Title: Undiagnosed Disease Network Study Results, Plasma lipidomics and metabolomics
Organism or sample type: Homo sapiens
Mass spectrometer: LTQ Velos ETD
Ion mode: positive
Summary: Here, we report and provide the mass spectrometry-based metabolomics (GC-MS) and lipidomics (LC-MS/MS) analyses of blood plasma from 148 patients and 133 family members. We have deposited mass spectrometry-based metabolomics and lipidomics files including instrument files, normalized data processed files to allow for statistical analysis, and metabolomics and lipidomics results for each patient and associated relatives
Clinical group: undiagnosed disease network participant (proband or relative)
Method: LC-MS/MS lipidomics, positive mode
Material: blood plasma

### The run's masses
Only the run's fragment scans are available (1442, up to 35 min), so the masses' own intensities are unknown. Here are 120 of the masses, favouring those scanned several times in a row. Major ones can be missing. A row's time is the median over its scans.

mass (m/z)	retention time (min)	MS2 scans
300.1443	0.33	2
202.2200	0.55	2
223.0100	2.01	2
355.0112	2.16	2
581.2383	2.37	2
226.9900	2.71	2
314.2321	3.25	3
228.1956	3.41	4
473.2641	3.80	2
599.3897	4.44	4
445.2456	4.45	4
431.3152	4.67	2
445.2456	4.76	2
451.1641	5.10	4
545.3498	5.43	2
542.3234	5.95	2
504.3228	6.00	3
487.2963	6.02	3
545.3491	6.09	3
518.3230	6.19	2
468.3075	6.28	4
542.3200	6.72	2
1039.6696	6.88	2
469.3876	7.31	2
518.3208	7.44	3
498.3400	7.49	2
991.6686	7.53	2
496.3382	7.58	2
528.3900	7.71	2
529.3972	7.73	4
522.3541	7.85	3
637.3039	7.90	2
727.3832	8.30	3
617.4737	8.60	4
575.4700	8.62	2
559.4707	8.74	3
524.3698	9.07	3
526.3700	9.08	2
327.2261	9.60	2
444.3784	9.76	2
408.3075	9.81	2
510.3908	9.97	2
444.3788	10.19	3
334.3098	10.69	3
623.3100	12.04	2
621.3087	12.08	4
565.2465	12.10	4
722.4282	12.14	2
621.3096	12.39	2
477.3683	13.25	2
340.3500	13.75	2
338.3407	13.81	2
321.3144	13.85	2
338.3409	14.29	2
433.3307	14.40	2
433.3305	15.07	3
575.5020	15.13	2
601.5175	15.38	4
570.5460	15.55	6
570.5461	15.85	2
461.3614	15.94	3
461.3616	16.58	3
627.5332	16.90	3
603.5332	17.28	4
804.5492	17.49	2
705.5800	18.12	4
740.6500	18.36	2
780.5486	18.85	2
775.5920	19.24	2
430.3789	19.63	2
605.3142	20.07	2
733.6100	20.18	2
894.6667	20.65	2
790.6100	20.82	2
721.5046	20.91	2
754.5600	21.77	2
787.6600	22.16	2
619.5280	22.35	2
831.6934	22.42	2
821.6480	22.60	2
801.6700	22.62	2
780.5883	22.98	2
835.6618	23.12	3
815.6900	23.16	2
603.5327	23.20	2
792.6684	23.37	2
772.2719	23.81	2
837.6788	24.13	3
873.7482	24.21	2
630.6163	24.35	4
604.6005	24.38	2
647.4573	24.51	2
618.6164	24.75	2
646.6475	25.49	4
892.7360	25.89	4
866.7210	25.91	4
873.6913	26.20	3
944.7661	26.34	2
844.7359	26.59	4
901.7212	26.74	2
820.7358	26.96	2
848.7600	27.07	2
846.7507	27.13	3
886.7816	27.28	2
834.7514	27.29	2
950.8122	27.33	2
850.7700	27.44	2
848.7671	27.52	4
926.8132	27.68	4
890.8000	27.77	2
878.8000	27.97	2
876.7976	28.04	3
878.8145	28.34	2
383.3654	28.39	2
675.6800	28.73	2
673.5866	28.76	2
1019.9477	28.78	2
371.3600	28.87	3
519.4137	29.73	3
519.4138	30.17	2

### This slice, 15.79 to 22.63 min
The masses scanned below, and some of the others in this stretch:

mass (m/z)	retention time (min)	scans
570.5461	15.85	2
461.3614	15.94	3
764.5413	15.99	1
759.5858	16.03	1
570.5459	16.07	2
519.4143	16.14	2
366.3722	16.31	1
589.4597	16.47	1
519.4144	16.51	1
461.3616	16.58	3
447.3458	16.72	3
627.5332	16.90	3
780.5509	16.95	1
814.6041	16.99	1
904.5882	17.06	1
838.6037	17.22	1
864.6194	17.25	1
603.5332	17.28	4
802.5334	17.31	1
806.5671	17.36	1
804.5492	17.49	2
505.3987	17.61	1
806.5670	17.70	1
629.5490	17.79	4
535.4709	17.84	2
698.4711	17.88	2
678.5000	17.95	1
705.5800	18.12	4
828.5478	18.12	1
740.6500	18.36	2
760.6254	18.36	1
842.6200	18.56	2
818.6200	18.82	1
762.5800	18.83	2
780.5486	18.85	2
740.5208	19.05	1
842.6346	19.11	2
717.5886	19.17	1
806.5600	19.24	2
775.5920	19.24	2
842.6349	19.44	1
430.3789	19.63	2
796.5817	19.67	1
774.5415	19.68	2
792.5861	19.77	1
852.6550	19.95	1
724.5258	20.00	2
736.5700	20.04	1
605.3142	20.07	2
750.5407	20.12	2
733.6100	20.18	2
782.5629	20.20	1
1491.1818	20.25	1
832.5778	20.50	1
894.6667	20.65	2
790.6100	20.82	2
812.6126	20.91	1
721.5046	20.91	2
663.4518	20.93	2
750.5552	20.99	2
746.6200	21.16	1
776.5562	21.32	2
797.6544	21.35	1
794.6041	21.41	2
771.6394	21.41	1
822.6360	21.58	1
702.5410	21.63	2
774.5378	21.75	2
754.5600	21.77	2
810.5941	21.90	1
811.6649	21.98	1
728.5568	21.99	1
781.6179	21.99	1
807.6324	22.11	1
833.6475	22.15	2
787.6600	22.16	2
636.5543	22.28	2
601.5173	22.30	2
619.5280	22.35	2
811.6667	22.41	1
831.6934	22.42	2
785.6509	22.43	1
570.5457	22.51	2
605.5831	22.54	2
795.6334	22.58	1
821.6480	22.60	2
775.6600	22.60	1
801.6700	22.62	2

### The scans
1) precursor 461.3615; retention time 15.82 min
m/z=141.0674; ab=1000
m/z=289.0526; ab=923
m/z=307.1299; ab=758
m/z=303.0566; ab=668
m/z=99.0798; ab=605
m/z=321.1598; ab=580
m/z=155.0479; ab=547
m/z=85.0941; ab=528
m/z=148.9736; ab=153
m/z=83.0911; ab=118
The ion is C29H49O4+. A better scan would help confirm this. Much of the strong signal is not assigned to this ion.

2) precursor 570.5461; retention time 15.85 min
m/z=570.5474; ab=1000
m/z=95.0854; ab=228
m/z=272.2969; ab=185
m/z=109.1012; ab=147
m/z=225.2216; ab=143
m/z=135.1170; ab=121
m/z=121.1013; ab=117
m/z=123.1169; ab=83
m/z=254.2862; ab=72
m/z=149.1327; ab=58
Low-mass fragments fit 149.1327 C11H17+, 135.1170 C10H15+, 123.1169 C9H15+, 121.1013 C9H13+, 109.1012 C8H13+, 95.0854 C7H11+.

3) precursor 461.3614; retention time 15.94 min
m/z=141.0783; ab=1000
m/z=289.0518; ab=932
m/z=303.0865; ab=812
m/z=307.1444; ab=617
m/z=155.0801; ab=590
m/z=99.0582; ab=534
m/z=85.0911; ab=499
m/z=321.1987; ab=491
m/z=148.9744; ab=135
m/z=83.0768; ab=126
The ion is C29H49O4+. A better scan would help confirm this. Much of the strong signal is not assigned to this ion.

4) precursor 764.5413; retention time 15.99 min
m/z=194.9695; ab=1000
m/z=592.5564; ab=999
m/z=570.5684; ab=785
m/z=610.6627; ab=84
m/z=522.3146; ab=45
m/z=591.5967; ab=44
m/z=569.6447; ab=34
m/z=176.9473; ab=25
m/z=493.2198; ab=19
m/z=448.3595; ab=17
Tentative composition C40H79NO10P+. A better scan would help confirm this. Confidence 0.71.
Peak formulas, by exact mass:
  194.9695 C4H4O7P+

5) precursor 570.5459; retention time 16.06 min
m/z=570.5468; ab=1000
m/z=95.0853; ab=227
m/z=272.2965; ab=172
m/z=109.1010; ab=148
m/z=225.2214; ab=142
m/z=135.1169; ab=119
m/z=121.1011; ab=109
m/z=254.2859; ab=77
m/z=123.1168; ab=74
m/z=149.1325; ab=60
Low-mass fragments fit 149.1325 C11H17+, 135.1169 C10H15+, 123.1168 C9H15+, 121.1011 C9H13+, 109.1010 C8H13+, 95.0853 C7H11+.

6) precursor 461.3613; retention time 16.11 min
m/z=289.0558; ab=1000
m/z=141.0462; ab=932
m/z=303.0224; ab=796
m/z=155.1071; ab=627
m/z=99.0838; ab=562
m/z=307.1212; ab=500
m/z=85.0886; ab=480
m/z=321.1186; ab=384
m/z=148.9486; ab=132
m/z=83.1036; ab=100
The ion is C29H49O4+. A better scan would help confirm this. Much of the strong signal is not assigned to this ion.

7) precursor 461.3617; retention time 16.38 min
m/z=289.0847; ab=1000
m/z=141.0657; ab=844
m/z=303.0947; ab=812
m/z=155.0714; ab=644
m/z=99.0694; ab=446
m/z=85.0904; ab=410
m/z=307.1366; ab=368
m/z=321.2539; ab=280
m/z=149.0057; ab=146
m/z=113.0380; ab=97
Tentative composition C29H49O4+. A better scan would help confirm this. Much of the strong signal is not assigned to this ion.

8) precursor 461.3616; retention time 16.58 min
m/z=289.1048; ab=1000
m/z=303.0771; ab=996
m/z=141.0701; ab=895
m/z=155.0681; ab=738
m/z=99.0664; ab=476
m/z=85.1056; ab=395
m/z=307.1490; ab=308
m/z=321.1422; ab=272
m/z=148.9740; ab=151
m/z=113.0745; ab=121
The ion is C29H49O4+. A better scan would help confirm this. Much of the strong signal is not assigned to this ion.

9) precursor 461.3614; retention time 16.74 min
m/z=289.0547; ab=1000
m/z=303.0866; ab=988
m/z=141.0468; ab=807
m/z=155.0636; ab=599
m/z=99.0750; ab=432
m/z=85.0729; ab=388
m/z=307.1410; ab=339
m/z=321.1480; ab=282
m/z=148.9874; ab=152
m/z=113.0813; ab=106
The ion is C29H49O4+. A better scan would help confirm this. Much of the strong signal is not assigned to this ion.

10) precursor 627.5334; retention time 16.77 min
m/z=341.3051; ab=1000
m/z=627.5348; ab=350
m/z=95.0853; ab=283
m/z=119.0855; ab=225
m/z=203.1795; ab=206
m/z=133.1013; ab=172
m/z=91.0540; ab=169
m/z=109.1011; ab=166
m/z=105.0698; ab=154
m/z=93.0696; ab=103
Tentative composition C41H71O4+.
Peak formulas, by exact mass:
  627.5348 C41H71O4+ (precursor)
  341.3051 C21H41O3+
  203.1795 C15H23+
  133.1013 C10H13+
  119.0855 C9H11+
  109.1011 C8H13+
  105.0698 C8H9+
  95.0853 C7H11+
  93.0696 C7H9+
  91.0540 C7H7+

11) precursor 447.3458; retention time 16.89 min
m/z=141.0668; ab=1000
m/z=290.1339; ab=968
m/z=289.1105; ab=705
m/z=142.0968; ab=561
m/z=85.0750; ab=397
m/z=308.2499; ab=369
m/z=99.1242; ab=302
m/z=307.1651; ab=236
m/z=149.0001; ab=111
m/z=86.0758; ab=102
Tentative composition C28H47O4+. A better scan would help confirm this. Much of the strong signal is not assigned to this ion.

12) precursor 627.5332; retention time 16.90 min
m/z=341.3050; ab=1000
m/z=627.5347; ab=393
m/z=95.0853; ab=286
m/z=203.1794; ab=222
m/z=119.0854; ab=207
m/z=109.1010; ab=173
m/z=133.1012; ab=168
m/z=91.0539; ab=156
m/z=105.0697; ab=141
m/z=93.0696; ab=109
Tentative composition C41H71O4+.
Peak formulas, by exact mass:
  627.5347 C41H71O4+ (precursor)
  341.3050 C21H41O3+
  203.1794 C15H23+
  133.1012 C10H13+
  119.0854 C9H11+
  109.1010 C8H13+
  105.0697 C8H9+
  95.0853 C7H11+
  93.0696 C7H9+
  91.0539 C7H7+

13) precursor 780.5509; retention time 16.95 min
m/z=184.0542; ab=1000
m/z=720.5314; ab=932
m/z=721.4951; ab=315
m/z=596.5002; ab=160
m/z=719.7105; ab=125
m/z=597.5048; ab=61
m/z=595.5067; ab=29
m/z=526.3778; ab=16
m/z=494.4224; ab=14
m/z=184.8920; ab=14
The ion is C44H79NO8P+. A better scan would help confirm this. Much of the strong signal is not assigned to this ion.

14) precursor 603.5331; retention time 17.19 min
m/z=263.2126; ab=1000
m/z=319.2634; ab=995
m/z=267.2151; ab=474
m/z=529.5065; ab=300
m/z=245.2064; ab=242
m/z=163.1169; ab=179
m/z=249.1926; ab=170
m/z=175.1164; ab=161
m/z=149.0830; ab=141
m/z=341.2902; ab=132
Tentative composition C39H71O4+. Much of the strong signal is not assigned to this ion.

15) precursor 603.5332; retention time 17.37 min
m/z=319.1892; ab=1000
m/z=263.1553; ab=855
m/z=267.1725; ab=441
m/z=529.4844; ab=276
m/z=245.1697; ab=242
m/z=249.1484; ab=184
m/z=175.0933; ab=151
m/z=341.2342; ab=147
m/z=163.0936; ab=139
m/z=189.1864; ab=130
Tentative composition C39H71O4+.

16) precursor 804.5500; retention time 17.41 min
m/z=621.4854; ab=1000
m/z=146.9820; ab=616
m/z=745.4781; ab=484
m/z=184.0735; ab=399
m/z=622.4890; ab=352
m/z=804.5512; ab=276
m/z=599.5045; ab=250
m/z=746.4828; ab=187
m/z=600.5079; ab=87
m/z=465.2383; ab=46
A weak lead: PC 36:4, C44H80NO8P, [M+Na]+. Confidence 0.54.
Peak formulas, by exact mass:
  804.5512 C44H80NNaO8P+ (precursor)
  745.4781 C41H71NaO8P+ loss of C3H9N
  599.5045 C39H67O4+
  146.9820 C2H5NaO4P+

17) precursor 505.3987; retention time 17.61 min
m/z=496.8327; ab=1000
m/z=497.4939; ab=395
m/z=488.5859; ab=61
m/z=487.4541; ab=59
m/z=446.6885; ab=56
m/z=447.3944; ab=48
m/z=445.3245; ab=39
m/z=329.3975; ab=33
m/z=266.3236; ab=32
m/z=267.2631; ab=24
Tentative composition C30H53N2O4+. A better scan would help confirm this. Much of the strong signal is not assigned to this ion.

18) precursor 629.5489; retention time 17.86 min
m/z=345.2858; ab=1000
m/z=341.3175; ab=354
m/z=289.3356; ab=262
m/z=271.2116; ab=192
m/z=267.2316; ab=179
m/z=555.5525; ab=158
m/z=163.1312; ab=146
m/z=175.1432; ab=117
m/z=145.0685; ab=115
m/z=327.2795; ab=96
Tentative composition C41H73O4+. A better scan would help confirm this. Much of the strong signal is not assigned to this ion.

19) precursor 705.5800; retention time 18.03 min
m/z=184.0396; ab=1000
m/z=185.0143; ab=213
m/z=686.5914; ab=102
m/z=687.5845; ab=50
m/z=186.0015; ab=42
Tentative composition C40H82O7P+. A better scan would help confirm this. Much of the strong signal is not assigned to this ion.

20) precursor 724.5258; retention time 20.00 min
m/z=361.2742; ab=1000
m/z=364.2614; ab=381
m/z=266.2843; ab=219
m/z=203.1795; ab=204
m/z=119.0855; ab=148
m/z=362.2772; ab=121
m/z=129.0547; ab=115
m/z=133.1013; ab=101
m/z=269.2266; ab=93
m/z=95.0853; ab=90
The ion is C41H75NO7P+. Confidence 1.00.
Peak formulas, by exact mass:
  364.2614 C18H39NO4P+
  361.2742 C23H37O3+
  269.2266 C20H29+
  266.2843 C18H36N+
  203.1795 C15H23+
  133.1013 C10H13+
  129.0547 C6H9O3+
  119.0855 C9H11+
  95.0853 C7H11+

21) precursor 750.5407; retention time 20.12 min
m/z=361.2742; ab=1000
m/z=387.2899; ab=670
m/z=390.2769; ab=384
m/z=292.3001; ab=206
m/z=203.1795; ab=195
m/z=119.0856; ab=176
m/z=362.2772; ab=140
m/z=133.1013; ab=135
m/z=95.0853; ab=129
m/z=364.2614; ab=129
The ion is C43H77NO7P+. Confidence 1.00. Class: Glycerophospholipids.
Peak formulas, by exact mass:
  390.2769 C20H41NO4P+
  387.2899 C25H39O3+
  364.2614 C18H39NO4P+
  361.2742 C23H37O3+
  292.3001 C20H38N+
  203.1795 C15H23+
  133.1013 C10H13+
  119.0856 C9H11+
  95.0853 C7H11+

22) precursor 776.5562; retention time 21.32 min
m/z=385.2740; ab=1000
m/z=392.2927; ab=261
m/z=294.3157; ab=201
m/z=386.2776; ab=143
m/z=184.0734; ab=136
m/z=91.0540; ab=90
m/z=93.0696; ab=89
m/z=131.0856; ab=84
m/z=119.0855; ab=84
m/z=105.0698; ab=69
The ion is C45H79NO7P+. Confidence 1.00.
Peak formulas, by exact mass:
  385.2740 C25H37O3+
  294.3157 C20H40N+
  184.0734 C5H15NO4P+
  131.0856 C10H11+
  119.0855 C9H11+
  105.0698 C8H9+
  93.0696 C7H9+
  91.0540 C7H7+

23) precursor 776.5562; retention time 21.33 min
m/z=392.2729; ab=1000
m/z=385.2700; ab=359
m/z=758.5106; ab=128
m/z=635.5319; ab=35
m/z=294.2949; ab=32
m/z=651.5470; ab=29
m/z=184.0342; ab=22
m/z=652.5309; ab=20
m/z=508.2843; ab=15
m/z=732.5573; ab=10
Tentative composition C45H79NO7P+. Confidence 0.82. Class: Glycerophospholipids. A better scan would help confirm this.
Peak formulas, by exact mass:
  385.2700 C18H42O6P+

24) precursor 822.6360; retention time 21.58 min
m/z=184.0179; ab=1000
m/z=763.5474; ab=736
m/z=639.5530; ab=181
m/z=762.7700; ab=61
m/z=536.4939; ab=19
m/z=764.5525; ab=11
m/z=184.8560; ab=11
Tentative composition C48H89NO7P+. A better scan would help confirm this. Much of the strong signal is not assigned to this ion.

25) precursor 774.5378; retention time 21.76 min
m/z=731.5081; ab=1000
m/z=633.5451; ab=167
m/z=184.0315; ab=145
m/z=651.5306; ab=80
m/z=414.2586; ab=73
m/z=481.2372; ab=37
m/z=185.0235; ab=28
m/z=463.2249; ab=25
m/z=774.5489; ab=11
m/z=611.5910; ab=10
Tentative composition C43H78NNaO7P+. A better scan would help confirm this. Much of the strong signal is not assigned to this ion.

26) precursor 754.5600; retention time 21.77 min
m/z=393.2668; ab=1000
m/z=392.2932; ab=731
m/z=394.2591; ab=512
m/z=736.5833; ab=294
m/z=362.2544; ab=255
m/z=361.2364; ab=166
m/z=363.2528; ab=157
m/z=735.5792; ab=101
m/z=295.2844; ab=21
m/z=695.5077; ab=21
Formula candidates: C46H76NO7+, score 0.82. Top candidate: [M+H]+ of C46H75NO7. Under C46H76NO7+: fragment formulas: 394.2591 C22H36NO5+, 392.2932 C27H38NO+, 363.2528 C22H35O4+, 362.2544 C18H36NO6+, 361.2364 C22H33O4+.

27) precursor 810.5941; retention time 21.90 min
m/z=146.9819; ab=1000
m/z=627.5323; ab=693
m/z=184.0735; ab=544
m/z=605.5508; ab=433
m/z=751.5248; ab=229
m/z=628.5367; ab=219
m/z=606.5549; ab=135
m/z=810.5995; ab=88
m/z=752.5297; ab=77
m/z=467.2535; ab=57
The ion is C44H86NNaO8P+. A better scan would help confirm this. Confidence 0.91.
Peak formulas, by exact mass:
  810.5995 C44H86NNaO8P+ (precursor)
  751.5248 C41H77NaO8P+ loss of C3H9N
  467.2535 C23H41NaO6P+
  146.9819 C2H5NaO4P+

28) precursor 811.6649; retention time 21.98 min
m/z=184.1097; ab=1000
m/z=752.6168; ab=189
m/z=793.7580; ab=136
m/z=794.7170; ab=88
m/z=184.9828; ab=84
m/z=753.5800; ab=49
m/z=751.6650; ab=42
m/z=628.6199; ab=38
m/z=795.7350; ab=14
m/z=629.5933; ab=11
Likely the lipid SM 42:3;O2 (C47H91N2O6P, [M+H]+). A better scan would help confirm this. Confidence 0.80.
Peak formulas, by exact mass:
  752.6168 C44H85N2O5P+•
  184.1097 C6H19NO3P+

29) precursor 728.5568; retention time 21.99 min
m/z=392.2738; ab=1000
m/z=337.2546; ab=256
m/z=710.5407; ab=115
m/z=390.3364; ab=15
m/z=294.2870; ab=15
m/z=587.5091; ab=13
Tentative composition C41H79NO7P+. A better scan would help confirm this.

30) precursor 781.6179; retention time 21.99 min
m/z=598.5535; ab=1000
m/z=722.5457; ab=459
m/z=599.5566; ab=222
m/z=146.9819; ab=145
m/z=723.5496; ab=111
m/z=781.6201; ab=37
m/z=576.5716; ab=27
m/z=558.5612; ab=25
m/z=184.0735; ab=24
Likely formula C43H87N2O6P ([M+Na]+, ion C43H87N2NaO6P+). Confidence 0.90. Class: Sphingolipids.
Peak formulas, by exact mass:
  781.6201 C43H87N2NaO6P+ (precursor)
  722.5457 C40H78NNaO6P+ loss of C3H9N
  146.9819 C2H5NaO4P+

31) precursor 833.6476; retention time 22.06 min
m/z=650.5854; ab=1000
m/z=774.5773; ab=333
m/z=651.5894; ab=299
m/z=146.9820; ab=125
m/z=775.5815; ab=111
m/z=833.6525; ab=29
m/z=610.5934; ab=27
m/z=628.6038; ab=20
Likely formula C47H91N2O6P ([M+Na]+, ion C47H91N2NaO6P+). Confidence 1.00.
Peak formulas, by exact mass:
  833.6525 C47H91N2NaO6P+ (precursor)
  774.5773 C44H82NNaO6P+ loss of C3H9N
  146.9820 C2H5NaO4P+

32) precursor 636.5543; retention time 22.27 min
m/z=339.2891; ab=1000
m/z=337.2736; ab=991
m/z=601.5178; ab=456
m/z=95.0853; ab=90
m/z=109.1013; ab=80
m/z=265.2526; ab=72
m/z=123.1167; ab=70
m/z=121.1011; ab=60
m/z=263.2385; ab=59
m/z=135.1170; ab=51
diacylglycerol; DG 18:1_18:2; C39H70O5; [M+NH4]+. Chain lengths come from the fragments; sn-positions and double-bond positions are open.
Peak formulas, by exact mass:
  601.5178 C39H69O4+ loss of H2O + NH3
  339.2891 C21H39O3+
  337.2736 C21H37O3+
  265.2526 C18H33O+
  135.1170 C10H15+
  123.1167 C9H15+
  121.1011 C9H13+
  109.1013 C8H13+
  95.0853 C7H11+

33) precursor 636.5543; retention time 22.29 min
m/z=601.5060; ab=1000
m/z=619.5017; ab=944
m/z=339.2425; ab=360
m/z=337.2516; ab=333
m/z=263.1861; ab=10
Tentative composition C39H74NO5+. A better scan would help confirm this.

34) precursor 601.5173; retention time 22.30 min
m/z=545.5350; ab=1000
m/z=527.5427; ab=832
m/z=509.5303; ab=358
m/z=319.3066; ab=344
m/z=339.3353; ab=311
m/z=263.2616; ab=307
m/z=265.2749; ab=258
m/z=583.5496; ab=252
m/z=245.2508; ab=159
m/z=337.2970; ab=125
Comes out with scan 32, and the two masses fit one molecule, C39H70O5, as [M+NH4]+ there and [M+H-H2O]+ here. So this ion is probably C39H69O4+.

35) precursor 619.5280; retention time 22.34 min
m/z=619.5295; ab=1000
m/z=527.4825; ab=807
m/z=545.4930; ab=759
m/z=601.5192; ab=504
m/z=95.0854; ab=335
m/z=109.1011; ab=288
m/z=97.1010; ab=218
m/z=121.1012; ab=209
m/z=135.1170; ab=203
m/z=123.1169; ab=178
Comes out with scan 32, and the two masses fit one molecule, C39H70O5, as [M+NH4]+ there and [M+H]+ here. That would make the ion C39H71O5+.
Peak formulas, by exact mass:
  619.5295 C39H71O5+ (precursor)
  601.5192 C39H69O4+ loss of H2O
  545.4930 C36H65O3+ loss of C3H6O2
  527.4825 C36H63O2+ loss of C3H8O3
  135.1170 C10H15+
  123.1169 C9H15+
  121.1012 C9H13+
  109.1011 C8H13+
  97.1010 C7H13+
  95.0854 C7H11+

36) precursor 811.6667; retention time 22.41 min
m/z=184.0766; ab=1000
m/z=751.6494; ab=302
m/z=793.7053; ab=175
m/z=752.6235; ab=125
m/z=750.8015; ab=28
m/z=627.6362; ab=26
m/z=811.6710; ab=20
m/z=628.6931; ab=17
Likely formula C47H91N2O6P ([M+H]+, ion C47H92N2O6P+). Confidence 0.78. Class: Sphingolipids. A better scan would help confirm this.
Peak formulas, by exact mass:
  811.6710 C47H92N2O6P+ (precursor)
  751.6494 C45H88N2O4P+ loss of C2H4O2
  184.0766 C12H10NO+

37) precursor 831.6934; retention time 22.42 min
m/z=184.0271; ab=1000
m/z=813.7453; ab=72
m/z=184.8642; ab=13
Tentative composition C47H96N2O7P+. A better scan would help confirm this.

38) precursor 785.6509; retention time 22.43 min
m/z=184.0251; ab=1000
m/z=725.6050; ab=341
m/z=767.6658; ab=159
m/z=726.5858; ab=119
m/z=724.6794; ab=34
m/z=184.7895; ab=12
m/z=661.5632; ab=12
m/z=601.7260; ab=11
Tentative composition C45H90N2O6P+. Confidence 0.72.

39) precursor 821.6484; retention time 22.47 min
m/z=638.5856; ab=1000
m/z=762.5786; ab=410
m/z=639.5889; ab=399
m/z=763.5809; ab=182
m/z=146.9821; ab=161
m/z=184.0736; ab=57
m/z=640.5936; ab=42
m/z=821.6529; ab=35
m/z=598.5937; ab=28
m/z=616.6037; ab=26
Likely formula C46H91N2O6P ([M+Na]+, ion C46H91N2NaO6P+). Confidence 0.99. Class: Sphingolipids.
Peak formulas, by exact mass:
  821.6529 C46H91N2NaO6P+ (precursor)
  762.5786 C43H82NNaO6P+ loss of C3H9N
  146.9821 C2H5NaO4P+

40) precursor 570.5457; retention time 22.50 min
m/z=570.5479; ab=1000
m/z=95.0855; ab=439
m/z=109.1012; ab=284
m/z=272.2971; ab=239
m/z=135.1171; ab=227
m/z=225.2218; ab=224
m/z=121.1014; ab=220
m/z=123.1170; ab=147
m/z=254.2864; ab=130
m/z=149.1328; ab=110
Low-mass fragments fit 149.1328 C11H17+, 135.1171 C10H15+, 123.1170 C9H15+, 121.1014 C9H13+, 109.1012 C8H13+, 95.0855 C7H11+.

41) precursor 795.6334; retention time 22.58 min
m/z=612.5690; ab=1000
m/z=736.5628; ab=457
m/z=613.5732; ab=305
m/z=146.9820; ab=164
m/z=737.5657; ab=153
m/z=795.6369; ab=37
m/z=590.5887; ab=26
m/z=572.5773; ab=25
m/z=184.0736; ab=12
Likely formula C44H89N2O6P ([M+Na]+, ion C44H89N2NaO6P+). Confidence 0.78. Class: Sphingolipids.
Peak formulas, by exact mass:
  795.6369 C44H89N2NaO6P+ (precursor)
  736.5628 C41H80NNaO6P+ loss of C3H9N
  146.9820 C2H5NaO4P+

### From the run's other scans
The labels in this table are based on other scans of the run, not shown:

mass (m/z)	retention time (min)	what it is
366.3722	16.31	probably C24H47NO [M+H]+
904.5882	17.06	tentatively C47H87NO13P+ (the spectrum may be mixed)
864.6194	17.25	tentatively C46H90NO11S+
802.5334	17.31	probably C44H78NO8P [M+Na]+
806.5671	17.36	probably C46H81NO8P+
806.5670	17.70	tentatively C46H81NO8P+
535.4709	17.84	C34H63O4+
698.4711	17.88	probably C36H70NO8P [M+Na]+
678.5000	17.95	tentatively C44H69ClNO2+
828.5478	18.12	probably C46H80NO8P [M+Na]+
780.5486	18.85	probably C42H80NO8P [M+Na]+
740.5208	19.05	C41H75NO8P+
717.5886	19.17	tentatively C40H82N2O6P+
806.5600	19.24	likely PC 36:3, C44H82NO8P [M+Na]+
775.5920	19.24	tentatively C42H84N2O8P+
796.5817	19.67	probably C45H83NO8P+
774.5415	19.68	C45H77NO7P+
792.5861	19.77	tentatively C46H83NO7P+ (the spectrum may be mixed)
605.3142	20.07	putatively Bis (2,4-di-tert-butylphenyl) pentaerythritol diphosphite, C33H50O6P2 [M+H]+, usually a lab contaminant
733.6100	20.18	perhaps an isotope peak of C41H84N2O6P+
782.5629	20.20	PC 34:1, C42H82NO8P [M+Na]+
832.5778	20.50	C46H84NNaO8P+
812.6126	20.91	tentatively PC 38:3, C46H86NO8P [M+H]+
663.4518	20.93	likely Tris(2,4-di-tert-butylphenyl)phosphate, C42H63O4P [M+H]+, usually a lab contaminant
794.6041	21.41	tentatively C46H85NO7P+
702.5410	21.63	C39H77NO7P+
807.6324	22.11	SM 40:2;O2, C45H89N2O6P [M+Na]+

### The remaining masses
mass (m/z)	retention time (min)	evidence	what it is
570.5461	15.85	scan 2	not assigned
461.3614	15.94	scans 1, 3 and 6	probably C29H49O4+ (the spectrum may be mixed)
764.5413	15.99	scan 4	tentatively C40H79NO10P+
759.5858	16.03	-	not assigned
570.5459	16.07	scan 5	not assigned
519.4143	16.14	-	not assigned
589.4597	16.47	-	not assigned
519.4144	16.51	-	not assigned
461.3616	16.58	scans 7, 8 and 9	tentatively C29H49O4+ (the spectrum may be mixed)
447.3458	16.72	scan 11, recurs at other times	tentatively C28H47O4+ (the spectrum may be mixed) (perhaps background, or a peak's tail)
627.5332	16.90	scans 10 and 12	tentatively C41H71O4+
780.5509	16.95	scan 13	probably C44H79NO8P+ (the spectrum may be mixed)
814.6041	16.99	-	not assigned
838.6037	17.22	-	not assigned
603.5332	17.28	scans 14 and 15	tentatively C39H71O4+ (the spectrum may be mixed)
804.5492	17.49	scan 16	tentatively PC 36:4, C44H80NO8P [M+Na]+
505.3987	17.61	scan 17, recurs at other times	tentatively C30H53N2O4+ (the spectrum may be mixed) (perhaps background, or a peak's tail)
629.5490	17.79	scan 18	tentatively C41H73O4+ (the spectrum may be mixed)
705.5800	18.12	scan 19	tentatively C40H82O7P+ (the spectrum may be mixed)
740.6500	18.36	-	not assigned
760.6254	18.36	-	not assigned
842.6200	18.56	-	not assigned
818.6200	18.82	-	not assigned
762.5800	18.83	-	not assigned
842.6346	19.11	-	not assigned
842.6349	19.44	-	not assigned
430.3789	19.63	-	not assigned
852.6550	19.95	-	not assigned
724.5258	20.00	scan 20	C41H75NO7P+
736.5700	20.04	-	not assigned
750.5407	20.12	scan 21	C43H77NO7P+
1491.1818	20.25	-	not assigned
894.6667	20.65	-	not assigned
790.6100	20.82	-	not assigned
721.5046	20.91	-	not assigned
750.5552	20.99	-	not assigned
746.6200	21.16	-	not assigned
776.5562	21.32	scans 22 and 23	C45H79NO7P+
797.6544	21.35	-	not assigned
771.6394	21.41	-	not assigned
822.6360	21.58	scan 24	tentatively C48H89NO7P+ (the spectrum may be mixed)
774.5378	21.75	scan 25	tentatively C43H78NNaO7P+ (the spectrum may be mixed)
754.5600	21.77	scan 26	not assigned
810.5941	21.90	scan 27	probably C44H86NNaO8P+
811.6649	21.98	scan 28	likely SM 42:3;O2, C47H91N2O6P [M+H]+
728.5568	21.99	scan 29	tentatively C41H79NO7P+
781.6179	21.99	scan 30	probably C43H87N2O6P [M+Na]+
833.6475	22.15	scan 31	probably C47H91N2O6P [M+Na]+
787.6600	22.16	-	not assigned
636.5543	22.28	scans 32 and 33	DG 18:1_18:2, C39H70O5 [M+NH4]+
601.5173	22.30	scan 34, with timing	probably [M+H-H2O]+ of the molecule that gives 636.5543 (DG 18:1_18:2)
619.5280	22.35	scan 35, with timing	probably [M+H]+ of the molecule that gives 636.5543 (DG 18:1_18:2)
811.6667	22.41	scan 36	probably C47H91N2O6P [M+H]+
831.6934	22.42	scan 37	tentatively C47H96N2O7P+
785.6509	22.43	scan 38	tentatively C45H90N2O6P+
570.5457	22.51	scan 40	not assigned
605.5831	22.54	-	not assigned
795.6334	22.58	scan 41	probably C44H89N2O6P [M+Na]+
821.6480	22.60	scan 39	probably C46H91N2O6P [M+Na]+
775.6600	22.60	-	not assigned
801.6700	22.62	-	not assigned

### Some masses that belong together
- At 22.28 min, 3 masses probably come from one molecule, DG 18:1_18:2 (C39H70O5): 636.5543 [M+NH4]+, 619.5280 [M+H]+ and 601.5173 [M+H-H2O]+.